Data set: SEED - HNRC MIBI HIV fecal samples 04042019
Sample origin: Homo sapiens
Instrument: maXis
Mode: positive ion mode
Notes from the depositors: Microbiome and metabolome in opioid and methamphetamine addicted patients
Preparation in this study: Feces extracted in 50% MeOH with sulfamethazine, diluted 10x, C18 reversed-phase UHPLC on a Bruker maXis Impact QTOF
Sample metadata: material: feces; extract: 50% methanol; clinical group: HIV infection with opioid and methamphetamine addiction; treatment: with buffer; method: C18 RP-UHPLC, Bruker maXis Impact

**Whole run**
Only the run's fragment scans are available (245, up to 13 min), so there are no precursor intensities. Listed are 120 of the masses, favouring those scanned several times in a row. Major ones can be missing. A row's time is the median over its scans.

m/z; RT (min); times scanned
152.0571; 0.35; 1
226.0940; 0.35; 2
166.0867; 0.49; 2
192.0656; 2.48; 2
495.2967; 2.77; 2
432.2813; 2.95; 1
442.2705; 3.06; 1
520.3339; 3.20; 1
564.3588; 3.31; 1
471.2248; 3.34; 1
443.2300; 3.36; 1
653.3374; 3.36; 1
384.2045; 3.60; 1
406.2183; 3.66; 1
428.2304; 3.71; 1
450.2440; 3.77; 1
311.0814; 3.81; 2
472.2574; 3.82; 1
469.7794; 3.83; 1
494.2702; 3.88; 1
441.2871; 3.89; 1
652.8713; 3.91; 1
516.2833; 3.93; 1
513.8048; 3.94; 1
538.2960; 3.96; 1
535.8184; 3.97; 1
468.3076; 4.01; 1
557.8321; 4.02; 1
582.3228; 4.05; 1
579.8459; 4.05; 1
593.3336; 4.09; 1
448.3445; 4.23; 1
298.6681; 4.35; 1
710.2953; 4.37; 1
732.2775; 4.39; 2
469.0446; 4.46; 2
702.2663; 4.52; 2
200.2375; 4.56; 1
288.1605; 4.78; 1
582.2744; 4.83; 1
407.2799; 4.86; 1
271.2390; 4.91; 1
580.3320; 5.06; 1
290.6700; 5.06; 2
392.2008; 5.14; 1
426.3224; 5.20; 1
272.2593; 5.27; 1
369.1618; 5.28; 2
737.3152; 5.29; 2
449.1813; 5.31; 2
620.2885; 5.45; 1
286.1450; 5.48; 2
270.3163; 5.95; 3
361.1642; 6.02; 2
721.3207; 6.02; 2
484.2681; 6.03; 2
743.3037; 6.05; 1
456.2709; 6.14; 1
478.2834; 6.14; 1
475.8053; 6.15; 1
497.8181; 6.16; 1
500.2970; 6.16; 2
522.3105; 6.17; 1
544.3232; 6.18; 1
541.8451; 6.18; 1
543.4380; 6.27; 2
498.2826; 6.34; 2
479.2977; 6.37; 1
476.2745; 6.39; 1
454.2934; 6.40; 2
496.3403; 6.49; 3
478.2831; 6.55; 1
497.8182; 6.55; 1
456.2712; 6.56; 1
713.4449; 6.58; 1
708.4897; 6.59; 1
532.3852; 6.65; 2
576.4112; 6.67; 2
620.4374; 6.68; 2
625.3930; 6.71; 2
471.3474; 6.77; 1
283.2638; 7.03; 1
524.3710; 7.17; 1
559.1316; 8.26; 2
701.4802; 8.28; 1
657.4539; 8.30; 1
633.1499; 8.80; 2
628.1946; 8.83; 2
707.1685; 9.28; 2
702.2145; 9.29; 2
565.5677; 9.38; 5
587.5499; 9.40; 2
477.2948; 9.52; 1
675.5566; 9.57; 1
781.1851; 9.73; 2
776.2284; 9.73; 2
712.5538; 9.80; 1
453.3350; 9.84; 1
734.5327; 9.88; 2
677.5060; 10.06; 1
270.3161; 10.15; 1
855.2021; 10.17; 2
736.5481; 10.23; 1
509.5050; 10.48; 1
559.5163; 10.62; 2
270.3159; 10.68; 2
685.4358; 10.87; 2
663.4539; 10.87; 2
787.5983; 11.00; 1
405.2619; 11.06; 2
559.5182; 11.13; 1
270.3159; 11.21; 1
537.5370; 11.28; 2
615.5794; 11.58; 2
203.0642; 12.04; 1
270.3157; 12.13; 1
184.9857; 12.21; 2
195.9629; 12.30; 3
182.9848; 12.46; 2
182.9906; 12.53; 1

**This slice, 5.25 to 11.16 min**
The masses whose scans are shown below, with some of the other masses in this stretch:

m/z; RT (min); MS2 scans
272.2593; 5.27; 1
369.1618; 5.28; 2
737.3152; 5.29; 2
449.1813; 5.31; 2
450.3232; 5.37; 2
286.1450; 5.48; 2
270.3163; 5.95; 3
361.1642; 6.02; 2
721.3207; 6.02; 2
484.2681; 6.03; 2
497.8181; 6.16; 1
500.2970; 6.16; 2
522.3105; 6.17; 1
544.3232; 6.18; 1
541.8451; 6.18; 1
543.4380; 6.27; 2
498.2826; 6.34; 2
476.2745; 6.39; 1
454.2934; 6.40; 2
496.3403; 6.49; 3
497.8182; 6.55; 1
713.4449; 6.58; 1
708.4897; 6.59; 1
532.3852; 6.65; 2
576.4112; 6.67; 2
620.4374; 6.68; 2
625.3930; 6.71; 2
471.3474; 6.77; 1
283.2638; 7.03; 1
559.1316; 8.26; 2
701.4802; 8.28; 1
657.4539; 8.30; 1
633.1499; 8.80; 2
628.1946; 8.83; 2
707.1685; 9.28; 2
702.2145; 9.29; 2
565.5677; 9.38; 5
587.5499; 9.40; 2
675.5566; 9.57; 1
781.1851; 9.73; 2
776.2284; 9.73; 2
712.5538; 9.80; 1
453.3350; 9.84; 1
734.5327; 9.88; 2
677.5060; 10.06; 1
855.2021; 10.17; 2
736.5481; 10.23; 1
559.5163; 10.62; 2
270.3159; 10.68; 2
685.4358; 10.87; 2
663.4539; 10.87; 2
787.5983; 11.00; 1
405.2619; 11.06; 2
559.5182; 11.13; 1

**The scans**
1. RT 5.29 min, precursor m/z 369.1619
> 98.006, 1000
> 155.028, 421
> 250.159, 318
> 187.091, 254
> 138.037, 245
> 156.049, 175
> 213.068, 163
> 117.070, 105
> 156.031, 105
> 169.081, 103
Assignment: Small ions: 117.070 C9H9+.

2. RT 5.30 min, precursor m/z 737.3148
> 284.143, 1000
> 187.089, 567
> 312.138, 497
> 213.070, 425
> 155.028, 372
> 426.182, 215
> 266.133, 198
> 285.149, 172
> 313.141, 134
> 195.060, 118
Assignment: [M+H]+ of C37H48N6O6S2; best candidate, uncertain: Hydroxy Ritonavir, CC(C)C(NC(=O)N(C)Cc1csc(C(C)(C)O)n1)C(=O)NC(Cc1ccccc1)CC(O)C(Cc1ccccc1)NC(=O)OCc1cncs1. Confidence 0.67. Likely class: Carboxylic acids and derivatives.
Assigned peaks: 155.028 C6H7N2OS+
Ranked candidates for C37H48N6O6S2 [M+H]+: 67% Hydroxy Ritonavir, CC(C)C(NC(=O)N(C)Cc1csc(C(C)(C)O)n1)C(=O)NC(Cc1ccccc1)CC(O)C(Cc1ccccc1)NC(=O)OCc1cncs1; 33% other

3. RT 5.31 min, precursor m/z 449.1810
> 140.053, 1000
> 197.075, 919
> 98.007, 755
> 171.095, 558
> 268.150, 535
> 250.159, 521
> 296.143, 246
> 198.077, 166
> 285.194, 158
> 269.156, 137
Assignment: Not annotated.

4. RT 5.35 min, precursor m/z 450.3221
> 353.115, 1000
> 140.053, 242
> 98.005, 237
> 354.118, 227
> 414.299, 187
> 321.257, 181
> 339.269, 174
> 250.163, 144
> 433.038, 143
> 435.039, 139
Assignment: Best ion formula, uncertain: C26H44NO5+. Much of the strong signal is not assigned to this ion.

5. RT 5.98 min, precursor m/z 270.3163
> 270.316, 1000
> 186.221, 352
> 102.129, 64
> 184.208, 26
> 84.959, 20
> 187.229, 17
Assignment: Ion formula C18H40N+; adduct and structure open. A better scan would help confirm this. Confidence 0.96.
Assigned peaks: 186.221 C12H28N+; 270.316 precursor

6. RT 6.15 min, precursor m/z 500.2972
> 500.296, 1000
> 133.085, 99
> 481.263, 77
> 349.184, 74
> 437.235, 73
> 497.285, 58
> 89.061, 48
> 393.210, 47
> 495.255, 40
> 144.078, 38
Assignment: Small ions: 89.061 C4H9O2+.

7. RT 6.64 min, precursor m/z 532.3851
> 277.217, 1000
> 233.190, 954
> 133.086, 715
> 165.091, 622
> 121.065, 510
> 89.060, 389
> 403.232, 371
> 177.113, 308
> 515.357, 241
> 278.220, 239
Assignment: [M+NH4]+ of C28H50O8, probably CC(C)(C)CC(C)(C)c1ccc(OCCOCCOCCOCCOCCOCCOCCO)cc1. Confidence 0.76. Likely class: Benzene and substituted derivatives.
Assigned peaks: 121.065 C8H9O+; 165.091 C10H13O2+; 233.190 C16H25O+; 277.217 C18H29O2+; 403.232 C20H35O8+; 515.357 C28H51O8+
Ranked candidates for C28H50O8 [M+NH4]+: 76% CC(C)(C)CC(C)(C)c1ccc(OCCOCCOCCOCCOCCOCCOCCO)cc1; 24% other

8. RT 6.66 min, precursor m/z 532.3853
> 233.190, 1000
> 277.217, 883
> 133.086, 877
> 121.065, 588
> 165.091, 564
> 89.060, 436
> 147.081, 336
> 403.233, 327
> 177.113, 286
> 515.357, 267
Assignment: [M+NH4]+ of C28H50O8, probably CC(C)(C)CC(C)(C)c1ccc(OCCOCCOCCOCCOCCOCCOCCO)cc1. Confidence 0.76.
Assigned peaks: 121.065 C8H9O+; 147.081 C10H11O+; 165.091 C10H13O2+; 233.190 C16H25O+; 277.217 C18H29O2+; 403.233 C20H35O8+; 515.357 C28H51O8+
Ranked candidates for C28H50O8 [M+NH4]+: 76% CC(C)(C)CC(C)(C)c1ccc(OCCOCCOCCOCCOCCOCCOCCO)cc1; 24% other

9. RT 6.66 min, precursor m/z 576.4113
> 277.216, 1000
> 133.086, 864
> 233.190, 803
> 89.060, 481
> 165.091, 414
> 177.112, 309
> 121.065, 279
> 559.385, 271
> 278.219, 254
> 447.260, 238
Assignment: [M+NH4]+ of C30H54O9; best candidate, uncertain: Anapoe-X-114, CC(C)(C)CC(C)(C)c1ccc(OCCOCCOCCOCCOCCOCCOCCOCCO)cc1. Confidence 0.51.
Assigned peaks: 89.060 C4H9O2+; 121.065 C8H9O+; 133.086 C6H13O3+; 165.091 C10H13O2+; 177.112 C8H17O4+; 233.190 C16H25O+; 277.216 C18H29O2+; 447.260 C22H39O9+; 559.385 C30H55O9+
Ranked candidates for C30H54O9 [M+NH4]+: 51% Anapoe-X-114, CC(C)(C)CC(C)(C)c1ccc(OCCOCCOCCOCCOCCOCCOCCOCCO)cc1; 11% CCCCCCCCc1ccc(OCCOCCOCCOCCOCCOCCOCCOCCO)cc1; 38% other

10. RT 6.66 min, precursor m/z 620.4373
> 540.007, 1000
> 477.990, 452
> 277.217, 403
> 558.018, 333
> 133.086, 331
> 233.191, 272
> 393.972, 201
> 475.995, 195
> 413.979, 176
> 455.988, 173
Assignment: Ion formula C32H62NO10+; adduct and structure open. A better scan would help confirm this. Much of the strong signal is not assigned to this ion.

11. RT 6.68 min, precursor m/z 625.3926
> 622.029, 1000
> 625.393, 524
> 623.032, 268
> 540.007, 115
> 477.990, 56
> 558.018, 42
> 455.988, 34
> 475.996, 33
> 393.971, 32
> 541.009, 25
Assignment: Ion formula C32H58NaO10+; adduct and structure open. This ion alone may not settle the call. Much of the strong signal is not assigned to this ion.

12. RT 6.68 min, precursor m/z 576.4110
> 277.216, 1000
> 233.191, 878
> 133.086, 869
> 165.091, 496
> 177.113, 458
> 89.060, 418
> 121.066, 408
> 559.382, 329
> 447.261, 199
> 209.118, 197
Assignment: [M+NH4]+ of C30H54O9; best candidate, uncertain: Anapoe-X-114, CC(C)(C)CC(C)(C)c1ccc(OCCOCCOCCOCCOCCOCCOCCOCCO)cc1. Confidence 0.59.
Assigned peaks: 89.060 C4H9O2+; 133.086 C6H13O3+; 165.091 C10H13O2+; 177.113 C8H17O4+; 209.118 C12H17O3+; 233.191 C16H25O+; 277.216 C18H29O2+; 447.261 C22H39O9+; 559.382 C30H55O9+
Ranked candidates for C30H54O9 [M+NH4]+: 59% Anapoe-X-114, CC(C)(C)CC(C)(C)c1ccc(OCCOCCOCCOCCOCCOCCOCCOCCO)cc1; 41% other

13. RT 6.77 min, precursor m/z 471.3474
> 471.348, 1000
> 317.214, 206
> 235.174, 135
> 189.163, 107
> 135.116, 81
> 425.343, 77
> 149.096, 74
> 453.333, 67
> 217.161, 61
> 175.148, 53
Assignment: Ion formula C30H47O4+; adduct and structure open.

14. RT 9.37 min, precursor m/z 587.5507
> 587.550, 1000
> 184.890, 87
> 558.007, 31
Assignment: Ion formula C36H72N2NaO2+; adduct and structure open. This ion alone may not settle the call.

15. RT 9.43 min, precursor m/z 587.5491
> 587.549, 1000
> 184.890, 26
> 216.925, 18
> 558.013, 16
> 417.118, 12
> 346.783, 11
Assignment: Reads as inorganic or metal-containing ion. A better scan would help confirm this. Confidence 0.78.

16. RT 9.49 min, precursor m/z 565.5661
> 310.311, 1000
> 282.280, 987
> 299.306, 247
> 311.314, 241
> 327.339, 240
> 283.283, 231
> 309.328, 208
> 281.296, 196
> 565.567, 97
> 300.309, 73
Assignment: [M+H]+ of C36H72N2O2; probably N-[2-(hexadecanoylamino)ethyl]octadecanamide, CCCCCCCCCCCCCCCCCC(=O)NCCNC(=O)CCCCCCCCCCCCCCC or a near isomer. Confidence 0.73.
Assigned peaks: 281.296 C18H37N2+; 282.280 C18H36NO+; 299.306 C18H39N2O+; 309.328 C20H41N2+; 310.311 C20H40NO+; 327.339 C20H43N2O+; 565.567 precursor

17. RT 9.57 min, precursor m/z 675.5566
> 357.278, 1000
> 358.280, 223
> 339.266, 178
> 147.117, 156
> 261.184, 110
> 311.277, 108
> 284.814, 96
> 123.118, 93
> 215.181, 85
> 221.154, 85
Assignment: C42H75O6+; most likely C42H74O6 as [M+H]+. No structure assigned. Confidence 0.85.
Assigned peaks: 123.118 C9H15+; 147.117 C11H15+; 215.181 C16H23+; 221.154 C14H21O2+; 261.184 C17H25O2+; 357.278 C24H37O2+
Ranked candidates for C42H74O6 [M+H]+: 8% CCCCCCC(O)CCCCCCCCCCC(=O)OC1CCC2(C)C(CCC3C2CC(O)C2(C)C(C(C)CCC(=O)O)CCC32)C1 (in silico); 6% CCCCCCC(O)CCCCCCCCCCC(=O)OC1CCC2(C)C(C1)CC(O)C1C2CCC2(C)C(C(C)CCC(=O)O)CCC12 (in silico); 86% other

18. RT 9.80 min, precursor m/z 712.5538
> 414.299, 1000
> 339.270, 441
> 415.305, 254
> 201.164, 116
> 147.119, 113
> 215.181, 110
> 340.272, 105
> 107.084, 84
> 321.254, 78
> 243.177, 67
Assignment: [M+H]+ of C44H73NO6; a weak lead is CCCCCC=CCC=CCCCCCCCC(=O)OC1CCC2(C)C(CCC3C2CC(O)C2(C)C(C(C)CCC(=O)NCC(=O)O)CCC32)C1 or something close to it. Confidence 0.57.
Assigned peaks: 201.164 C15H21+; 339.270 C24H35O+; 414.299 C26H40NO3+

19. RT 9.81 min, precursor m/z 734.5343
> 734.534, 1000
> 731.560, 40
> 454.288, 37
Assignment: Comes out with scan 18, and the two masses fit one molecule, C44H73NO6, as [M+H]+ there and [M+Na]+ here. So this ion is probably C44H73NNaO6+.

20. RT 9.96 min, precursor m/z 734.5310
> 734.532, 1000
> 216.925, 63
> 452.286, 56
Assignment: Appears at about the same time as scan 18, and together they fit one molecule, C44H73NO6, as [M+H]+ there and [M+Na]+ here. That would make the ion C44H73NNaO6+.

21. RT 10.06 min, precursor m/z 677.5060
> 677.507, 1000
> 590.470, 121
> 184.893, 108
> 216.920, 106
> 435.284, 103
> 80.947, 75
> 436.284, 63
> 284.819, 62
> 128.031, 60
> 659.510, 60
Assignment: Ion formula C37H70N2NaO7+; adduct and structure open. A better scan would help confirm this.

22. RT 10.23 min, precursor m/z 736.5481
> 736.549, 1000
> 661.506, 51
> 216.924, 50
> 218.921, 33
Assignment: Best ion formula, uncertain: C44H75NNaO6+. A better scan would help confirm this.

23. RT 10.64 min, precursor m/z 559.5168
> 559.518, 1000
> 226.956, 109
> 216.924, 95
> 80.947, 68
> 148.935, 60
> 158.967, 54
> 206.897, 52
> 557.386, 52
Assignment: Reads as inorganic or metal-containing ion. Confidence 0.80.

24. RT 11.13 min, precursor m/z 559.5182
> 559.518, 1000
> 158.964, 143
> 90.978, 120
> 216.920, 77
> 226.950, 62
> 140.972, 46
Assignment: Reads as inorganic or metal-containing ion. A better scan would help confirm this. Confidence 0.71.

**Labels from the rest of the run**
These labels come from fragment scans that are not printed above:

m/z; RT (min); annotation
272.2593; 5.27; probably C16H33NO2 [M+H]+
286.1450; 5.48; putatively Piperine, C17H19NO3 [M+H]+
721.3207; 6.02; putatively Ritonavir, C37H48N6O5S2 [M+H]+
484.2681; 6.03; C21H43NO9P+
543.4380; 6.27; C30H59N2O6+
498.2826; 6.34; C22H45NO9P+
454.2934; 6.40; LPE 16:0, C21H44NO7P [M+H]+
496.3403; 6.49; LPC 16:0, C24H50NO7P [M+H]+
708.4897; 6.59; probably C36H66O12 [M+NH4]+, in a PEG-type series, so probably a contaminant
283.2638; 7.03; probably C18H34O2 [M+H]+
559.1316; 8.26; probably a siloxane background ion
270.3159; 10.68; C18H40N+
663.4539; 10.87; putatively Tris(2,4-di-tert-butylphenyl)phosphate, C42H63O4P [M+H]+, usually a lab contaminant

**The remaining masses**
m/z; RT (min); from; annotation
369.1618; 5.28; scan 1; unassigned
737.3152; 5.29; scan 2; tentatively Hydroxy Ritonavir, C37H48N6O6S2 [M+H]+
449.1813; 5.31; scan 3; unassigned
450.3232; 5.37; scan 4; tentatively C26H44NO5+ (the spectrum may be mixed)
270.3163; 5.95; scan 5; probably C18H40N+
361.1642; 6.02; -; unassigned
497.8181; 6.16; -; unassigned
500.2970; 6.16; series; probably an ethoxylated polymer, one of a series with steps of C2H4O
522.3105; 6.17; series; probably an ethoxylated polymer, one of a series with steps of C2H4O
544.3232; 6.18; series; probably an ethoxylated polymer, one of a series with steps of C2H4O
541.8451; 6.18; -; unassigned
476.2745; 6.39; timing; probably [M+Na]+ of the molecule that gives 454.2934 (LPE 16:0)
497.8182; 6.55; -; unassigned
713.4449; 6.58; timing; probably [M+Na]+ of the molecule that gives 708.4897 (C36H66O12), in a PEG-type series, so probably a contaminant
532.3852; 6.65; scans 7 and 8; likely CC(C)(C)CC(C)(C)c1ccc(OCCOCCOCCOCCOCCOCCOCCO)cc1, C28H50O8 [M+NH4]+, usually a lab contaminant
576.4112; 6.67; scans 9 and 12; tentatively Anapoe-X-114, C30H54O9 [M+NH4]+, usually a lab contaminant
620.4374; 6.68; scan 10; probably C32H62NO10+ (the spectrum may be mixed), in a PEG-type series, so probably a contaminant
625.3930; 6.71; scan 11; probably C32H58NaO10+ (the spectrum may be mixed)
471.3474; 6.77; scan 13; probably C30H47O4+
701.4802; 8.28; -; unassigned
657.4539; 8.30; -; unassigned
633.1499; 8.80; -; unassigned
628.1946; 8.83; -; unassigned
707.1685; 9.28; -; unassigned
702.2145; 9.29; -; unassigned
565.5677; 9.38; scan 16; likely N-[2-(hexadecanoylamino)ethyl]octadecanamide or an isomer, C36H72N2O2 [M+H]+, usually a lab contaminant
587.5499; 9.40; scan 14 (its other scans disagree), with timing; probably [M+Na]+ of the molecule that gives 565.5677 (likely N-[2-(hexadecanoylamino)ethyl]octadecanamide or an isomer), usually a lab contaminant
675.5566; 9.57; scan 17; probably C42H74O6 [M+H]+
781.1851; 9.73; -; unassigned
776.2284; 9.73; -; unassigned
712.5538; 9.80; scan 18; tentatively CCCCCC=CCC=CCCCCCCCC(=O)OC1CCC2(C)C(CCC3C2CC(O)C2(C)C(C(C)CCC(=O)NCC(=O)O)CCC32)C1 or an isomer, C44H73NO6 [M+H]+
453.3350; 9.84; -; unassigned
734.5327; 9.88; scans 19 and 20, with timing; probably [M+Na]+ of the molecule that gives 712.5538 (C44H73NO6)
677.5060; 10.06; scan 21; probably C37H70N2NaO7+
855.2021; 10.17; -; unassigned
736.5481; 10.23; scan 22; tentatively C44H75NNaO6+
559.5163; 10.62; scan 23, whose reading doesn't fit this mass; unassigned
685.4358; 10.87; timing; probably [M+Na]+ of the molecule that gives 663.4539 (putatively Tris(2,4-di-tert-butylphenyl)phosphate), usually a lab contaminant
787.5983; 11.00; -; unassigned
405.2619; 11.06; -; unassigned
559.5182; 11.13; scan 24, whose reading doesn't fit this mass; unassigned

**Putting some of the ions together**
- At 6.40 min, 2 masses probably come from one molecule, LPE 16:0 (C21H44NO7P): 454.2934 [M+H]+ and 476.2745 [M+Na]+.
- At 6.59 min, 2 masses probably come from one molecule, C36H66O12, in a PEG-type series, so probably a contaminant: 708.4897 [M+NH4]+ and 713.4449 [M+Na]+.
- At 9.38 min, 2 masses probably come from one molecule, likely N-[2-(hexadecanoylamino)ethyl]octadecanamide or an isomer (C36H72N2O2), usually a lab contaminant: 565.5677 [M+H]+ and 587.5499 [M+Na]+.
- At 9.80 min, 2 masses probably come from one molecule, tentatively CCCCCC=CCC=CCCCCCCCC(=O)OC1CCC2(C)C(CCC3C2CC(O)C2(C)C(C(C)CCC(=O)NCC(=O)O)CCC32)C1 or an isomer (C44H73NO6): 712.5538 [M+H]+ and 734.5327 [M+Na]+.
- At 10.87 min, 2 masses probably come from one molecule, putatively Tris(2,4-di-tert-butylphenyl)phosphate (C42H63O4P), usually a lab contaminant: 663.4539 [M+H]+ and 685.4358 [M+Na]+.